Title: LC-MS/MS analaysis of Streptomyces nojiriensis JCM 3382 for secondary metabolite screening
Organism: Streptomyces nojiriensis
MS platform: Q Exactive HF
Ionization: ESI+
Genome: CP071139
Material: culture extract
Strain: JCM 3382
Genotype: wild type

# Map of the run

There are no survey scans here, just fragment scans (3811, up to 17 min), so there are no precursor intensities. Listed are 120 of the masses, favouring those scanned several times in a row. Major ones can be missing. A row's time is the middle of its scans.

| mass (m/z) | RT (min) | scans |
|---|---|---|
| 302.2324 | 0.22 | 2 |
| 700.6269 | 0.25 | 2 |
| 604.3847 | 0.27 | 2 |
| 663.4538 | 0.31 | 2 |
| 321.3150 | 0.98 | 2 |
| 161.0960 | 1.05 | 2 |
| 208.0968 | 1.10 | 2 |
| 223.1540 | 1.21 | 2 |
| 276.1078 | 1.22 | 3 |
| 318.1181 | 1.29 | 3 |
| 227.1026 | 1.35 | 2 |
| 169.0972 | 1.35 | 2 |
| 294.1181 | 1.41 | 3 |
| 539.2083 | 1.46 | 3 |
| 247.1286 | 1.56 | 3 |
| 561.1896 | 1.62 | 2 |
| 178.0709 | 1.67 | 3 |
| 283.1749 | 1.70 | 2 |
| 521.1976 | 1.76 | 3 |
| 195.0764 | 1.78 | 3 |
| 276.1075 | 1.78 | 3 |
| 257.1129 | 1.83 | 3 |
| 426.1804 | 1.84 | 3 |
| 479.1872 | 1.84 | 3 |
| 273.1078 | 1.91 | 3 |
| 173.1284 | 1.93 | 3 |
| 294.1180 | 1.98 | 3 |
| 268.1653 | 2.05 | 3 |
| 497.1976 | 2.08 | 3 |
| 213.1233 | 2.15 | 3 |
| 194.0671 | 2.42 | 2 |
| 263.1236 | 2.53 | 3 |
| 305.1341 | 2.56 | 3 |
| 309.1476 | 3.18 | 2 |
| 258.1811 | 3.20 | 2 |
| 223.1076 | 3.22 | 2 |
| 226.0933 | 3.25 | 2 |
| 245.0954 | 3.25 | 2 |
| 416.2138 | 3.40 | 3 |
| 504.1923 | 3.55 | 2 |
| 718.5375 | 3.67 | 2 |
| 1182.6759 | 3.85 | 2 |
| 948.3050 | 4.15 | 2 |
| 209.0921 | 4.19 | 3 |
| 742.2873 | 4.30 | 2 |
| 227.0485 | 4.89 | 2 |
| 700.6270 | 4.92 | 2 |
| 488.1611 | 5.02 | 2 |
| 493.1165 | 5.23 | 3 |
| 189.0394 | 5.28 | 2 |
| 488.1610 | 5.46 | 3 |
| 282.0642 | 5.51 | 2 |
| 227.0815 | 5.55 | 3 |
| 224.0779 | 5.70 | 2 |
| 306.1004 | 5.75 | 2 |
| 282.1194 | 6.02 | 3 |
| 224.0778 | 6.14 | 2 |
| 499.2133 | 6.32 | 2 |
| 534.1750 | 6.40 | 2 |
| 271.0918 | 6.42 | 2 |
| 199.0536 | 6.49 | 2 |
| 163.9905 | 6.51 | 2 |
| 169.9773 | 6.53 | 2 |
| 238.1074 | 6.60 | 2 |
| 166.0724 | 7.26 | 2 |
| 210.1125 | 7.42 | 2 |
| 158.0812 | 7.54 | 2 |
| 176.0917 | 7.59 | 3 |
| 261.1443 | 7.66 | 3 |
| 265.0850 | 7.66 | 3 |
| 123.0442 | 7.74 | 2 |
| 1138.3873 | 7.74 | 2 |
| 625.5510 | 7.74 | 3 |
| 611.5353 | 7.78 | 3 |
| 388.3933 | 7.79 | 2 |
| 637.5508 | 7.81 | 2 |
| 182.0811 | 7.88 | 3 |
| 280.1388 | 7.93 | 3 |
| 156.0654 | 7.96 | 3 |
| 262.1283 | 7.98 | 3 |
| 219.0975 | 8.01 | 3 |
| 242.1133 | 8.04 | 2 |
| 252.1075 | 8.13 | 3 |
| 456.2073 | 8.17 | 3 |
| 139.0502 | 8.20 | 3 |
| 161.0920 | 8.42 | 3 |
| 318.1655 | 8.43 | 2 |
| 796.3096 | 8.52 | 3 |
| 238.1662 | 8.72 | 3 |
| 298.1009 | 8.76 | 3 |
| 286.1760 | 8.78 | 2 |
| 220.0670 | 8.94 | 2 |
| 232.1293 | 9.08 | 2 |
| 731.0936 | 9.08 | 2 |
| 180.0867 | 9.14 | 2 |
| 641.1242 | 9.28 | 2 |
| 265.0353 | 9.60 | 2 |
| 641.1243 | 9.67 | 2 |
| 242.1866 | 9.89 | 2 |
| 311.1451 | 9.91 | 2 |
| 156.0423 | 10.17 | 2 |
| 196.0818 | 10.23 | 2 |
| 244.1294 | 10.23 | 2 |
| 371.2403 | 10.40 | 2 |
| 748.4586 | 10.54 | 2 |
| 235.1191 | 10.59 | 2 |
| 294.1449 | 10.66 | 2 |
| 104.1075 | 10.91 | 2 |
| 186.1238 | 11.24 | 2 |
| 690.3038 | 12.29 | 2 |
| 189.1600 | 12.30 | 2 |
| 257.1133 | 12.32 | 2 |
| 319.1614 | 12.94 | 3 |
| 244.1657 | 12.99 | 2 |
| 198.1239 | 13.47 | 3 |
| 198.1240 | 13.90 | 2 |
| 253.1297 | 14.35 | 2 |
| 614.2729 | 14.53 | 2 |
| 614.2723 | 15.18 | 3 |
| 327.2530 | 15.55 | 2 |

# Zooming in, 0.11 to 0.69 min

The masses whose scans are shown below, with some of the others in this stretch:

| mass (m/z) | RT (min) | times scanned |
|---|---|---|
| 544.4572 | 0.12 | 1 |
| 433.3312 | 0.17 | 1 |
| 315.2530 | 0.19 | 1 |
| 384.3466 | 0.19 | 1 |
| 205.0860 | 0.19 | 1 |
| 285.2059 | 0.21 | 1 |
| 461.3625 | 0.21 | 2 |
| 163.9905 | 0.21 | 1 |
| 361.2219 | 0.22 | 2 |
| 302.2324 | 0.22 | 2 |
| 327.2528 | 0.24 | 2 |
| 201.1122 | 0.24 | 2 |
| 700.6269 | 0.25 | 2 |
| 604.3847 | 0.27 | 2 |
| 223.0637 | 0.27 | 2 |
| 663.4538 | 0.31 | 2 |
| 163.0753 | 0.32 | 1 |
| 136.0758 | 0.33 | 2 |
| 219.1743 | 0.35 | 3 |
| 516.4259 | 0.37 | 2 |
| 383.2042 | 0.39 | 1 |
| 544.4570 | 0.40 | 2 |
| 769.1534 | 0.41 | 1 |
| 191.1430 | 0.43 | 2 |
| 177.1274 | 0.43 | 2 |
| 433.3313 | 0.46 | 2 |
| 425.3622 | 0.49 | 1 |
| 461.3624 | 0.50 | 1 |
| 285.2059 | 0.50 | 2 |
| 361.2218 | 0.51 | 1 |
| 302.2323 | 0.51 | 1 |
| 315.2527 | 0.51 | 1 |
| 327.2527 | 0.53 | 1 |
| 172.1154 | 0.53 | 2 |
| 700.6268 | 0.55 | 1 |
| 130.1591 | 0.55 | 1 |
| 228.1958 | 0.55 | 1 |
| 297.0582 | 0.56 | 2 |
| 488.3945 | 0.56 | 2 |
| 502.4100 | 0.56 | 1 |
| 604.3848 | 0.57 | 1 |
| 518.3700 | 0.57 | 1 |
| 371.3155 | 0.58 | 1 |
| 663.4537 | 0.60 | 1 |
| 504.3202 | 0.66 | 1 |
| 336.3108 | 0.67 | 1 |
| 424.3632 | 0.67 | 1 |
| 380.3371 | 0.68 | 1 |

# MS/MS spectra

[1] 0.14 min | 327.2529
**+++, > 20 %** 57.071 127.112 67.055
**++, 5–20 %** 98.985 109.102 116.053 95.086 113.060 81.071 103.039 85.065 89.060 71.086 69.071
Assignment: The ion is C19H35O4+. Possibly formed in the source.
Peaks: 57.071 C4H9+; 67.055 C5H7+; 69.071 C5H9+; 71.086 C5H11+; 81.071 C6H9+; 85.065 C5H9O+; 95.086 C7H11+; 103.039 C4H7O3+; 109.102 C8H13+; 113.060 C6H9O2+; 127.112 C8H15O+

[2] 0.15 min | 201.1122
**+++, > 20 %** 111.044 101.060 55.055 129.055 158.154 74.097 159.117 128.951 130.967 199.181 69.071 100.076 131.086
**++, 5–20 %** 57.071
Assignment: The ion is C10H17O4+.
Peaks: 55.055 C4H7+ (loss of C6H10O4); 57.071 C4H9+ (loss of C6H8O4); 69.071 C5H9+ (loss of C5H8O4); 101.060 C5H9O2+ (loss of C5H8O2); 111.044 C6H7O2+ (loss of C4H10O2); 129.055 C6H9O3+ (loss of C4H8O)

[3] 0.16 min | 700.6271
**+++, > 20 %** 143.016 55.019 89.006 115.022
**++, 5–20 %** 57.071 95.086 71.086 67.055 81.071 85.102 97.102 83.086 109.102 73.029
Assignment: By mass alone: 97.102 C7H13+, 95.086 C7H11+, 85.102 C6H13+, 83.086 C6H11+, 81.071 C6H9+, 73.029 C3H5O2+.

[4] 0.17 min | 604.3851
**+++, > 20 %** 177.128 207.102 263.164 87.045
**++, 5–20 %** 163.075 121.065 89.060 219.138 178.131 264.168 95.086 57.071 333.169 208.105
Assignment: [M+NH4]+ of C34H50O8: Cc1cc(CCC(=O)OCCOCCOCCOC(=O)CCc2cc(C)c(O)c(C(C)(C)C)c2)cc(C(C)(C)C)c1O, or an isomer much like it.
Structure candidates for C34H50O8 [M+NH4]+, most likely first: Cc1cc(CCC(=O)OCCOCCOCCOC(=O)CCc2cc(C)c(O)c(C(C)(C)C)c2)cc(C(C)(C)C)c1O (0.41); not listed (0.59)
Peaks: 57.071 C4H9+; 87.045 C4H7O2+; 95.086 C7H11+; 121.065 C8H9O+; 163.075 C10H11O2+; 177.128 C12H17O+; 207.102 C12H15O3+; 219.138 C14H19O2+; 263.164 C16H23O3+

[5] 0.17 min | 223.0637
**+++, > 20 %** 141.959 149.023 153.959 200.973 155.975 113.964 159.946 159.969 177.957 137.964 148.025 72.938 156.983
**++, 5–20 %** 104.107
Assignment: No confident match or formula.

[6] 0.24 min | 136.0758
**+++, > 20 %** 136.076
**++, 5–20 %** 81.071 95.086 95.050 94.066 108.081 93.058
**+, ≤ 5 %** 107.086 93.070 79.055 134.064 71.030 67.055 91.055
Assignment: The ion is C8H10NO+.
Peaks: 67.055 C5H7+ (loss of C3H3NO); 79.055 C6H7+ (loss of C2H3NO); 81.071 C6H9+ (loss of C2HNO); 91.055 C7H7+ (loss of CH3NO); 93.058 C6H7N+•; 93.070 C7H9+ (loss of HNCO); 94.066 C6H8N+ (loss of C2H2O); 95.050 C6H7O+ (loss of C2H3N); 108.081 C7H10N+ (loss of CO); 136.076 C8H10NO+ (precursor)

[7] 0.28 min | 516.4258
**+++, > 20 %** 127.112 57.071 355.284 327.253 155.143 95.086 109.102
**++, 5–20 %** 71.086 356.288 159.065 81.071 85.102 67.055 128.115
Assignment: Likely formula C29H54O6 ([M+NH4]+, ion C29H58NO6+).
Peaks: 57.071 C4H9+; 67.055 C5H7+; 71.086 C5H11+; 81.071 C6H9+; 85.102 C6H13+; 95.086 C7H11+; 109.102 C8H13+; 127.112 C8H15O+; 155.143 C10H19O+; 159.065 C7H11O4+

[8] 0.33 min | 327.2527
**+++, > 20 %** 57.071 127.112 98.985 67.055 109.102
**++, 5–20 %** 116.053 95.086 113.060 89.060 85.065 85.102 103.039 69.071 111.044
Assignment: The ion is C19H35O4+. Possibly formed in the source.
Peaks: 57.071 C4H9+; 67.055 C5H7+; 69.071 C5H9+; 85.065 C5H9O+; 85.102 C6H13+; 95.086 C7H11+; 103.039 C4H7O3+; 109.102 C8H13+; 111.044 C6H7O2+; 113.060 C6H9O2+; 127.112 C8H15O+

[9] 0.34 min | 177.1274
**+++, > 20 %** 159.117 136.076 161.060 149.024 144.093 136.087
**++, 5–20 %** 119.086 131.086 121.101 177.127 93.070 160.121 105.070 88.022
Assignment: Likely formula C12H16O ([M+H]+, ion C12H17O+).
Peaks: 93.070 C7H9+ (loss of C5H8O); 105.070 C8H9+ (loss of C4H8O); 119.086 C9H11+ (loss of C3H6O); 121.101 C9H13+ (loss of C3H4O); 131.086 C10H11+ (loss of C2H6O); 144.093 C11H12+•; 159.117 C12H15+ (loss of H2O); 177.127 C12H17O+ (precursor)

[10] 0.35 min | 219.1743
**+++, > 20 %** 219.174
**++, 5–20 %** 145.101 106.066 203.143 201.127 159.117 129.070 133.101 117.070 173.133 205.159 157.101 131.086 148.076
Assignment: The ion is C15H23O+.
Peaks: 117.070 C9H9+ (loss of C6H14O); 131.086 C10H11+ (loss of C5H12O); 133.101 C10H13+ (loss of C5H10O); 145.101 C11H13+ (loss of C4H10O); 157.101 C12H13+; 159.117 C12H15+ (loss of C3H8O); 173.133 C13H17+ (loss of C2H6O); 203.143 C14H19O+ (loss of CH4); 205.159 C14H21O+ (loss of CH2); 219.174 C15H23O+ (precursor)

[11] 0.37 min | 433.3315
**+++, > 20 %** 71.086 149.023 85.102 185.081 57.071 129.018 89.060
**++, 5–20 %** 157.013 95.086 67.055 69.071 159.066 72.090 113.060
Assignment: The ion is C27H45O4+.
Peaks: 57.071 C4H9+; 67.055 C5H7+; 69.071 C5H9+; 71.086 C5H11+; 85.102 C6H13+; 95.086 C7H11+; 113.060 C6H9O2+; 129.018 C5H5O4+; 149.023 C8H5O3+; 159.066 C7H11O4+; 185.081 C9H13O4+

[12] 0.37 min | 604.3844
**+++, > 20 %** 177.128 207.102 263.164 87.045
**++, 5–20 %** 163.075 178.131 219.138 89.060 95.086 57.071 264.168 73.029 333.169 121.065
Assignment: [M+NH4]+ of C34H50O8: Cc1cc(CCC(=O)OCCOCCOCCOC(=O)CCc2cc(C)c(O)c(C(C)(C)C)c2)cc(C(C)(C)C)c1O, or an isomer much like it. Class: Benzene and substituted derivatives.
Structure candidates for C34H50O8 [M+NH4]+, most likely first: Cc1cc(CCC(=O)OCCOCCOCCOC(=O)CCc2cc(C)c(O)c(C(C)(C)C)c2)cc(C(C)(C)C)c1O (0.41); not listed (0.59)
Peaks: 57.071 C4H9+; 73.029 C3H5O2+; 87.045 C4H7O2+; 95.086 C7H11+; 121.065 C8H9O+; 163.075 C10H11O2+; 177.128 C12H17O+; 207.102 C12H15O3+; 219.138 C14H19O2+; 263.164 C16H23O3+

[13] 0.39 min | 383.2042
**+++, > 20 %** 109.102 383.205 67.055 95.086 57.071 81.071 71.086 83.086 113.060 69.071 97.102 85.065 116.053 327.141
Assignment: Tentatively Tributyl citrate, CCCCOC(=O)CC(O)(CC(=O)OCCCC)C(=O)OCCCC (C18H32O7, [M+Na]+). This ion alone may not settle the call.
Peaks: 57.071 C4H9+; 67.055 C5H7+; 69.071 C5H9+; 71.086 C5H11+; 81.071 C6H9+; 83.086 C6H11+; 85.065 C5H9O+; 95.086 C7H11+; 97.102 C7H13+; 109.102 C8H13+; 113.060 C6H9O2+; 383.205 C18H32NaO7+ (precursor)

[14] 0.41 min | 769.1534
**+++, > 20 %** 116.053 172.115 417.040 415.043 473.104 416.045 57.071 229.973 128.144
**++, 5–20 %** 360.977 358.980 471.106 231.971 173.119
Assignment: By mass alone: 128.144 C8H18N+.

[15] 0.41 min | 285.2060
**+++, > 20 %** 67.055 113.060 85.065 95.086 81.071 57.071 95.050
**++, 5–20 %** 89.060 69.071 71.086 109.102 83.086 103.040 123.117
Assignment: The ion is C16H29O4+.
Peaks: 57.071 C4H9+; 67.055 C5H7+; 69.071 C5H9+; 71.086 C5H11+; 81.071 C6H9+; 83.086 C6H11+; 85.065 C5H9O+; 95.050 C6H7O+ (loss of C10H22O3); 95.086 C7H11+ (loss of C9H18O4); 103.040 C4H7O3+ (loss of C12H22O); 109.102 C8H13+ (loss of C8H16O4); 113.060 C6H9O2+ (loss of C10H20O2); 123.117 C9H15+ (loss of C7H14O4)

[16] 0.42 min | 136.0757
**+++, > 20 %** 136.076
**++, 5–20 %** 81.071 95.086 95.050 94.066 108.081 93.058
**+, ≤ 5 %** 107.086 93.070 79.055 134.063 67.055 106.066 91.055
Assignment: The ion is C8H10NO+.
Peaks: 67.055 C5H7+ (loss of C3H3NO); 79.055 C6H7+ (loss of C2H3NO); 81.071 C6H9+ (loss of C2HNO); 91.055 C7H7+ (loss of CH3NO); 93.058 C6H7N+•; 93.070 C7H9+ (loss of HNCO); 94.066 C6H8N+ (loss of C2H2O); 95.050 C6H7O+ (loss of C2H3N); 106.066 C7H8N+ (loss of CH2O); 108.081 C7H10N+ (loss of CO); 136.076 C8H10NO+ (precursor)

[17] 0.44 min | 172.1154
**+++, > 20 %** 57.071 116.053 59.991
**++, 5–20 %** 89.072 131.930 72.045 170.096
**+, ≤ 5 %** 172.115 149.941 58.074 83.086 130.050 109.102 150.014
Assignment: Likely formula C9H17NS ([M+H]+, ion C9H18NS+).
Structure candidates for C9H17NS [M+H]+, most likely first: CC(C)CCCCCN=C=S (in silico) (0.15); 1-isothiocyanato-2,4,4-trimethylpentane, CC(CN=C=S)CC(C)(C)C (0.09); 2-isothiocyanato-2,4,4-trimethylpentane, CC(C)(C)CC(C)(C)N=C=S (0.07); not listed (0.69)
Peaks: 57.071 C4H9+ (loss of C5H9NS); 59.991 CH2NS+ (loss of C8H16); 116.053 C5H10NS+ (loss of C4H8); 172.115 C9H18NS+ (precursor)

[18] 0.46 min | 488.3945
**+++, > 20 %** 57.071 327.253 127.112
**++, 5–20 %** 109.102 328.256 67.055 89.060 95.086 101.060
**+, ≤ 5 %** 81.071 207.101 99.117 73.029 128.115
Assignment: Best ion formula, uncertain: C27H54NO6+.
Peaks: 57.071 C4H9+; 67.055 C5H7+; 73.029 C3H5O2+; 81.071 C6H9+; 95.086 C7H11+; 99.117 C7H15+; 101.060 C5H9O2+; 109.102 C8H13+; 127.112 C8H15O+; 207.101 C12H15O3+

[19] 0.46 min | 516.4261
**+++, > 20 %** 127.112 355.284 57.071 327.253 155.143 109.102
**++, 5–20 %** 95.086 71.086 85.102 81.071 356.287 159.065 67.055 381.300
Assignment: Likely formula C29H54O6 ([M+NH4]+, ion C29H58NO6+). Class: Glycerolipids.
Peaks: 57.071 C4H9+; 67.055 C5H7+; 71.086 C5H11+; 81.071 C6H9+; 85.102 C6H13+; 95.086 C7H11+; 109.102 C8H13+; 127.112 C8H15O+; 155.143 C10H19O+; 159.065 C7H11O4+

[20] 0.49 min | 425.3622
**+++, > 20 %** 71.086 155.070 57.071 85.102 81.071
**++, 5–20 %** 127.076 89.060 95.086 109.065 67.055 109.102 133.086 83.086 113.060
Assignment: Likely formula C26H48O4 ([M+H]+, ion C26H49O4+).
Structure candidates for C26H48O4 [M+H]+, most likely first: DINCH, CC(C)CCCCCCOC(=O)C1CCCCC1C(=O)OCCCCCCC(C)C (0.20); CC(C)CCCCCCCCCCCCCCCOC(=O)C1CCCCC1C(=O)O (0.10); not listed (0.70)
Peaks: 57.071 C4H9+; 67.055 C5H7+; 71.086 C5H11+; 81.071 C6H9+; 83.086 C6H11+; 85.102 C6H13+; 95.086 C7H11+; 109.065 C7H9O+; 109.102 C8H13+; 113.060 C6H9O2+; 127.076 C7H11O2+; 155.070 C8H11O3+

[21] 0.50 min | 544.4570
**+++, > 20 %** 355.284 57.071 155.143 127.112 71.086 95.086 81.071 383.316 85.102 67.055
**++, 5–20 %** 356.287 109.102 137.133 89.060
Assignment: The ion is C31H62NO6+. Class: Glycerolipids.
Peaks: 57.071 C4H9+; 67.055 C5H7+; 71.086 C5H11+; 81.071 C6H9+; 85.102 C6H13+; 95.086 C7H11+; 109.102 C8H13+; 127.112 C8H15O+; 137.133 C10H17+; 155.143 C10H19O+

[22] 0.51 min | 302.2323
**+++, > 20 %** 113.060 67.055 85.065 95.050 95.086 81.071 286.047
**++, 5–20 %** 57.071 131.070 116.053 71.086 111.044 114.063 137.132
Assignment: Likely formula C16H28O4 ([M+NH4]+, ion C16H32NO4+).
Peaks: 57.071 C4H9+; 67.055 C5H7+; 71.086 C5H11+; 81.071 C6H9+; 85.065 C5H9O+; 95.050 C6H7O+; 95.086 C7H11+; 111.044 C6H7O2+; 113.060 C6H9O2+ (loss of C10H23NO2); 131.070 C6H11O3+ (loss of C10H21NO); 137.132 C10H17+ (loss of C6H15NO4)

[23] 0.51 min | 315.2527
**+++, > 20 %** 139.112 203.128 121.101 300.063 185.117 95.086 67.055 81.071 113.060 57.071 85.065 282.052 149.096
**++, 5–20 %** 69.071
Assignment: Likely formula C18H34O4 ([M+H]+, ion C18H35O4+).
Structure candidates for C18H34O4 [M+H]+, most likely first: Dibutyl sebacate, CCCCOC(=O)CCCCCCCCC(=O)OCCCC (0.17); 10-octoxy-10-oxodecanoic acid, CCCCCCCCOC(=O)CCCCCCCCC(=O)O (0.03); not listed (0.80)
Peaks: 57.071 C4H9+; 67.055 C5H7+; 69.071 C5H9+; 81.071 C6H9+; 85.065 C5H9O+; 95.086 C7H11+; 113.060 C6H9O2+; 121.101 C9H13+; 139.112 C9H15O+ (loss of C9H20O3); 149.096 C10H13O+; 185.117 C10H17O3+ (loss of C8H18O); 203.128 C10H19O4+ (loss of C8H16)

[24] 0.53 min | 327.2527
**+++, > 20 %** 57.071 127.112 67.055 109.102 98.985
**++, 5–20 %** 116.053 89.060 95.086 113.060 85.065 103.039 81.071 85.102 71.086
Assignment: The ion is C19H35O4+. Possibly formed in the source.
Peaks: 57.071 C4H9+; 67.055 C5H7+; 71.086 C5H11+; 81.071 C6H9+; 85.065 C5H9O+; 85.102 C6H13+; 95.086 C7H11+; 103.039 C4H7O3+; 109.102 C8H13+; 113.060 C6H9O2+; 127.112 C8H15O+

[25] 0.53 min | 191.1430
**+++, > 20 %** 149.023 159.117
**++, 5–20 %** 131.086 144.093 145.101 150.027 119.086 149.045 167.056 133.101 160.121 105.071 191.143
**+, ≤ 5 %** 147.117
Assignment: The ion is C13H19O+.

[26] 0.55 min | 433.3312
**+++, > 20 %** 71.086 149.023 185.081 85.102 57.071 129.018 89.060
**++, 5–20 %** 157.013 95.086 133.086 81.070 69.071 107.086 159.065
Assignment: The ion is C27H45O4+.
Peaks: 57.071 C4H9+; 69.071 C5H9+; 71.086 C5H11+; 81.070 C6H9+; 85.102 C6H13+; 95.086 C7H11+; 107.086 C8H11+; 129.018 C5H5O4+; 149.023 C8H5O3+; 159.065 C7H11O4+; 185.081 C9H13O4+

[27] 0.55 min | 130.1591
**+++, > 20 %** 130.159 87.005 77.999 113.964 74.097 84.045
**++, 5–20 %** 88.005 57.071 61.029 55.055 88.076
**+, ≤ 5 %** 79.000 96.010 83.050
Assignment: Best ion formula, uncertain: C8H20N+. Much of the strong signal is not assigned to this ion.

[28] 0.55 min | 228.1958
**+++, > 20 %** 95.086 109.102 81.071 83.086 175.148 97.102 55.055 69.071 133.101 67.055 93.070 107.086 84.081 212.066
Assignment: Tentatively 13-aminotridec-8-enoic acid, NCCCCC=CCCCCCCC(=O)O or a related isomer (C13H25NO2, [M+H]+). Class: Fatty Acyls.
Peaks: 55.055 C4H7+ (loss of C9H19NO2); 67.055 C5H7+ (loss of C8H19NO2); 69.071 C5H9+ (loss of C8H17NO2); 81.071 C6H9+ (loss of C7H17NO2); 83.086 C6H11+ (loss of C7H15NO2); 84.081 C5H10N+ (loss of C8H16O2); 93.070 C7H9+; 95.086 C7H11+ (loss of C6H15NO2); 97.102 C7H13+ (loss of C6H13NO2); 107.086 C8H11+; 109.102 C8H13+ (loss of C5H13NO2); 133.101 C10H13+; 175.148 C13H19+ (loss of 2 H2O + NH3)

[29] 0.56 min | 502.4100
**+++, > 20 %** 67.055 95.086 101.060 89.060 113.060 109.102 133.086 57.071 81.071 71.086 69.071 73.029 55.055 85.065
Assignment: Best ion formula, uncertain: C28H56NO6+. This spectrum alone may not be enough to confirm it.
Peaks: 55.055 C4H7+; 57.071 C4H9+; 67.055 C5H7+; 69.071 C5H9+; 71.086 C5H11+; 73.029 C3H5O2+; 81.071 C6H9+; 85.065 C5H9O+; 95.086 C7H11+; 101.060 C5H9O2+; 109.102 C8H13+; 113.060 C6H9O2+

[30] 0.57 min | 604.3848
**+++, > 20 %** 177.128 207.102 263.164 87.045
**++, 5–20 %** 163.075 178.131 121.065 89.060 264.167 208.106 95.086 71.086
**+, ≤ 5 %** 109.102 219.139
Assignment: [M+NH4]+ of C34H50O8: Cc1cc(CCC(=O)OCCOCCOCCOC(=O)CCc2cc(C)c(O)c(C(C)(C)C)c2)cc(C(C)(C)C)c1O, or an isomer much like it. Class: Benzene and substituted derivatives.
Structure candidates for C34H50O8 [M+NH4]+, most likely first: Cc1cc(CCC(=O)OCCOCCOCCOC(=O)CCc2cc(C)c(O)c(C(C)(C)C)c2)cc(C(C)(C)C)c1O (0.42); not listed (0.58)
Peaks: 71.086 C5H11+; 87.045 C4H7O2+; 95.086 C7H11+; 109.102 C8H13+; 121.065 C8H9O+; 163.075 C10H11O2+; 177.128 C12H17O+; 207.102 C12H15O3+; 219.139 C14H19O2+; 263.164 C16H23O3+

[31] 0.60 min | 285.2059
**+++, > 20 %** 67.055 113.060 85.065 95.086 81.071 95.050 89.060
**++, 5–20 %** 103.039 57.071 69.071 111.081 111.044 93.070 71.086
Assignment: Appears at about the same time as scan 22, and the two masses fit one molecule, C16H28O4, as [M+NH4]+ there and [M+H]+ here. The ion is then C16H29O4+.
Peaks: 57.071 C4H9+; 67.055 C5H7+; 69.071 C5H9+; 71.086 C5H11+; 81.071 C6H9+; 85.065 C5H9O+; 93.070 C7H9+ (loss of C9H20O4); 95.050 C6H7O+ (loss of C10H22O3); 95.086 C7H11+ (loss of C9H18O4); 103.039 C4H7O3+ (loss of C12H22O); 111.044 C6H7O2+ (loss of C10H22O2); 111.081 C7H11O+ (loss of C9H18O3); 113.060 C6H9O2+ (loss of C10H20O2)

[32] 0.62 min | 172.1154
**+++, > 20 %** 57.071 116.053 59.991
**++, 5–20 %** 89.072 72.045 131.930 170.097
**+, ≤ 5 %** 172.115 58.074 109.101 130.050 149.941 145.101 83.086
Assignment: Likely formula C9H17NS ([M+H]+, ion C9H18NS+).
Structure candidates for C9H17NS [M+H]+, most likely first: CC(C)CCCCCN=C=S (in silico) (0.15); 1-isothiocyanato-2,4,4-trimethylpentane, CC(CN=C=S)CC(C)(C)C (0.09); 2-isothiocyanato-2,4,4-trimethylpentane, CC(C)(C)CC(C)(C)N=C=S (0.07); not listed (0.69)
Peaks: 57.071 C4H9+ (loss of C5H9NS); 59.991 CH2NS+ (loss of C8H16); 116.053 C5H10NS+ (loss of C4H8); 172.115 C9H18NS+ (precursor)

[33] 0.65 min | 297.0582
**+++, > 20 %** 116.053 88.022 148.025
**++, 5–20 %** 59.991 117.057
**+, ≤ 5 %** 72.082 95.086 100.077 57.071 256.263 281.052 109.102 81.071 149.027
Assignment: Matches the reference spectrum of Disulfiram. Formula C10H20N2S4, ion [M+H]+, structure CCN(CC)C(=S)SSC(=S)N(CC)CC. Belongs to Organic nitrogen compounds / Organonitrogen compounds.

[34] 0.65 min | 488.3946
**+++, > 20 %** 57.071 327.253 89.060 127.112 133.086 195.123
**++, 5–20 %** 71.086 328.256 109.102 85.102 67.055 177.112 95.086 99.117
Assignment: Best ion formula, uncertain: C27H54NO6+.
Peaks: 57.071 C4H9+; 67.055 C5H7+; 71.086 C5H11+; 85.102 C6H13+; 95.086 C7H11+; 99.117 C7H15+; 109.102 C8H13+; 127.112 C8H15O+; 195.123 C8H19O5+

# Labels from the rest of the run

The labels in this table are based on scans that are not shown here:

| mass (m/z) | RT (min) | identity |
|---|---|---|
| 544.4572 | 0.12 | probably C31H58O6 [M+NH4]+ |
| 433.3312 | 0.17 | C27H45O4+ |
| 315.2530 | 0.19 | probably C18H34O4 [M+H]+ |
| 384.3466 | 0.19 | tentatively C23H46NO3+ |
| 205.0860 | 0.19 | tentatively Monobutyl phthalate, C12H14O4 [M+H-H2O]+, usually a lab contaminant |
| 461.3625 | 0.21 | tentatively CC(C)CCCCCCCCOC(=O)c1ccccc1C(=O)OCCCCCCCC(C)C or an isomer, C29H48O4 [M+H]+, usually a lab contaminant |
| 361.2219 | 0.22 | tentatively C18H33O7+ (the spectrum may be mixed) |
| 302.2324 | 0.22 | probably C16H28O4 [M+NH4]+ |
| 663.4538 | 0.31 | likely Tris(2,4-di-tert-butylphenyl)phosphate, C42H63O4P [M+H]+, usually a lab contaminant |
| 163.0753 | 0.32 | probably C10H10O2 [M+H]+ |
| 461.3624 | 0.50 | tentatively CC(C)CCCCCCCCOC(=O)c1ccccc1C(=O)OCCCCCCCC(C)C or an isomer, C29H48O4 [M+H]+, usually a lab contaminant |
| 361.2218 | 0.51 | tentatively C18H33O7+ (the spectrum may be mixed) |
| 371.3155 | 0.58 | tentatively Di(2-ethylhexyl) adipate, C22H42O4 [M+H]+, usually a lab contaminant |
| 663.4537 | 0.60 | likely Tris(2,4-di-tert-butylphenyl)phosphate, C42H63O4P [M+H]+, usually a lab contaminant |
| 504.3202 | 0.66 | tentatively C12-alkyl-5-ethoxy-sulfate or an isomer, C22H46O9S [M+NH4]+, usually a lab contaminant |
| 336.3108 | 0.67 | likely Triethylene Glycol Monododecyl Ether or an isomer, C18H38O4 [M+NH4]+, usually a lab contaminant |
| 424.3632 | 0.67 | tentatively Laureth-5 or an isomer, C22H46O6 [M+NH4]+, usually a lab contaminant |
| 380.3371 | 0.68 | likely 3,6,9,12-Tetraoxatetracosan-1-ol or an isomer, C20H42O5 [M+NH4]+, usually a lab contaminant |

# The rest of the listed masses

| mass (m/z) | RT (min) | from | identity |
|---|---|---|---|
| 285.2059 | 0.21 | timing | probably [M+H]+ of the molecule that gives 302.2324 (C16H28O4) |
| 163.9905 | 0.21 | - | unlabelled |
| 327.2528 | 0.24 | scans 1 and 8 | C19H35O4+ |
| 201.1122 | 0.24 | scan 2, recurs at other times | C10H17O4+ (perhaps background, or a peak's tail) |
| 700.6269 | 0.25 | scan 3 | unlabelled |
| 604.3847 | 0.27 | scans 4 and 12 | Cc1cc(CCC(=O)OCCOCCOCCOC(=O)CCc2cc(C)c(O)c(C(C)(C)C)c2)cc(C(C)(C)C)c1O or an isomer, C34H50O8 [M+NH4]+, usually a lab contaminant |
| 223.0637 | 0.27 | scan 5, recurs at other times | unlabelled (perhaps background, or a peak's tail) |
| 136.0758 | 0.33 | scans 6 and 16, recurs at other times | C8H10NO+ (perhaps background, or a peak's tail) |
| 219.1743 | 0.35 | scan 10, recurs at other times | C15H23O+ (perhaps background, or a peak's tail) |
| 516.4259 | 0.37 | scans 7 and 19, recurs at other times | probably C29H54O6 [M+NH4]+ (perhaps background, or a peak's tail) |
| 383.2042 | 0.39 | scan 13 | tentatively Tributyl citrate, C18H32O7 [M+Na]+, usually a lab contaminant |
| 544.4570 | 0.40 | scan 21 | C31H62NO6+ |
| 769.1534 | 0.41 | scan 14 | unlabelled |
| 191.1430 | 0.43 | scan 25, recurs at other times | probably C13H19O+ (perhaps background, or a peak's tail) |
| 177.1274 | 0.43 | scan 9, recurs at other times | probably C12H16O [M+H]+ (perhaps background, or a peak's tail) |
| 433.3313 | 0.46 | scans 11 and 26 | C27H45O4+ |
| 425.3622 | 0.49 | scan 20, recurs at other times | probably C26H48O4 [M+H]+ (perhaps background, or a peak's tail) |
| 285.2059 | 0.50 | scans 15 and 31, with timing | probably [M+H]+ of the molecule that gives 302.2323 (C16H28O4) |
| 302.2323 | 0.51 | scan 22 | probably C16H28O4 [M+NH4]+ |
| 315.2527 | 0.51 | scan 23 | probably C18H34O4 [M+H]+ |
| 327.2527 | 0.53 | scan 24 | C19H35O4+ |
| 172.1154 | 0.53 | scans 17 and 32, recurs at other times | probably C9H17NS [M+H]+ (perhaps background, or a peak's tail) |
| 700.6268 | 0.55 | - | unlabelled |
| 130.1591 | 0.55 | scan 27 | tentatively C8H20N+ (the spectrum may be mixed) |
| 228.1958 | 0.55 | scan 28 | tentatively 13-aminotridec-8-enoic acid or an isomer, C13H25NO2 [M+H]+ |
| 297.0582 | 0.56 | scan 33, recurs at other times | putatively Disulfiram, C10H20N2S4 [M+H]+ (perhaps background, or a peak's tail) |
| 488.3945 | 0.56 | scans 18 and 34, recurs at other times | tentatively C27H54NO6+ (perhaps background, or a peak's tail) |
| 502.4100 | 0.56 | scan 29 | tentatively C28H56NO6+ |
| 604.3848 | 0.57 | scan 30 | Cc1cc(CCC(=O)OCCOCCOCCOC(=O)CCc2cc(C)c(O)c(C(C)(C)C)c2)cc(C(C)(C)C)c1O or an isomer, C34H50O8 [M+NH4]+, usually a lab contaminant |
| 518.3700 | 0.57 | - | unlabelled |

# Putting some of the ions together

- At 0.22 min, 2 masses probably come from one molecule, C16H28O4: 302.2324 [M+NH4]+ and 285.2059 [M+H]+.
- At 0.51 min, 2 masses probably come from one molecule, C16H28O4: 302.2323 [M+NH4]+ and 285.2059 [M+H]+.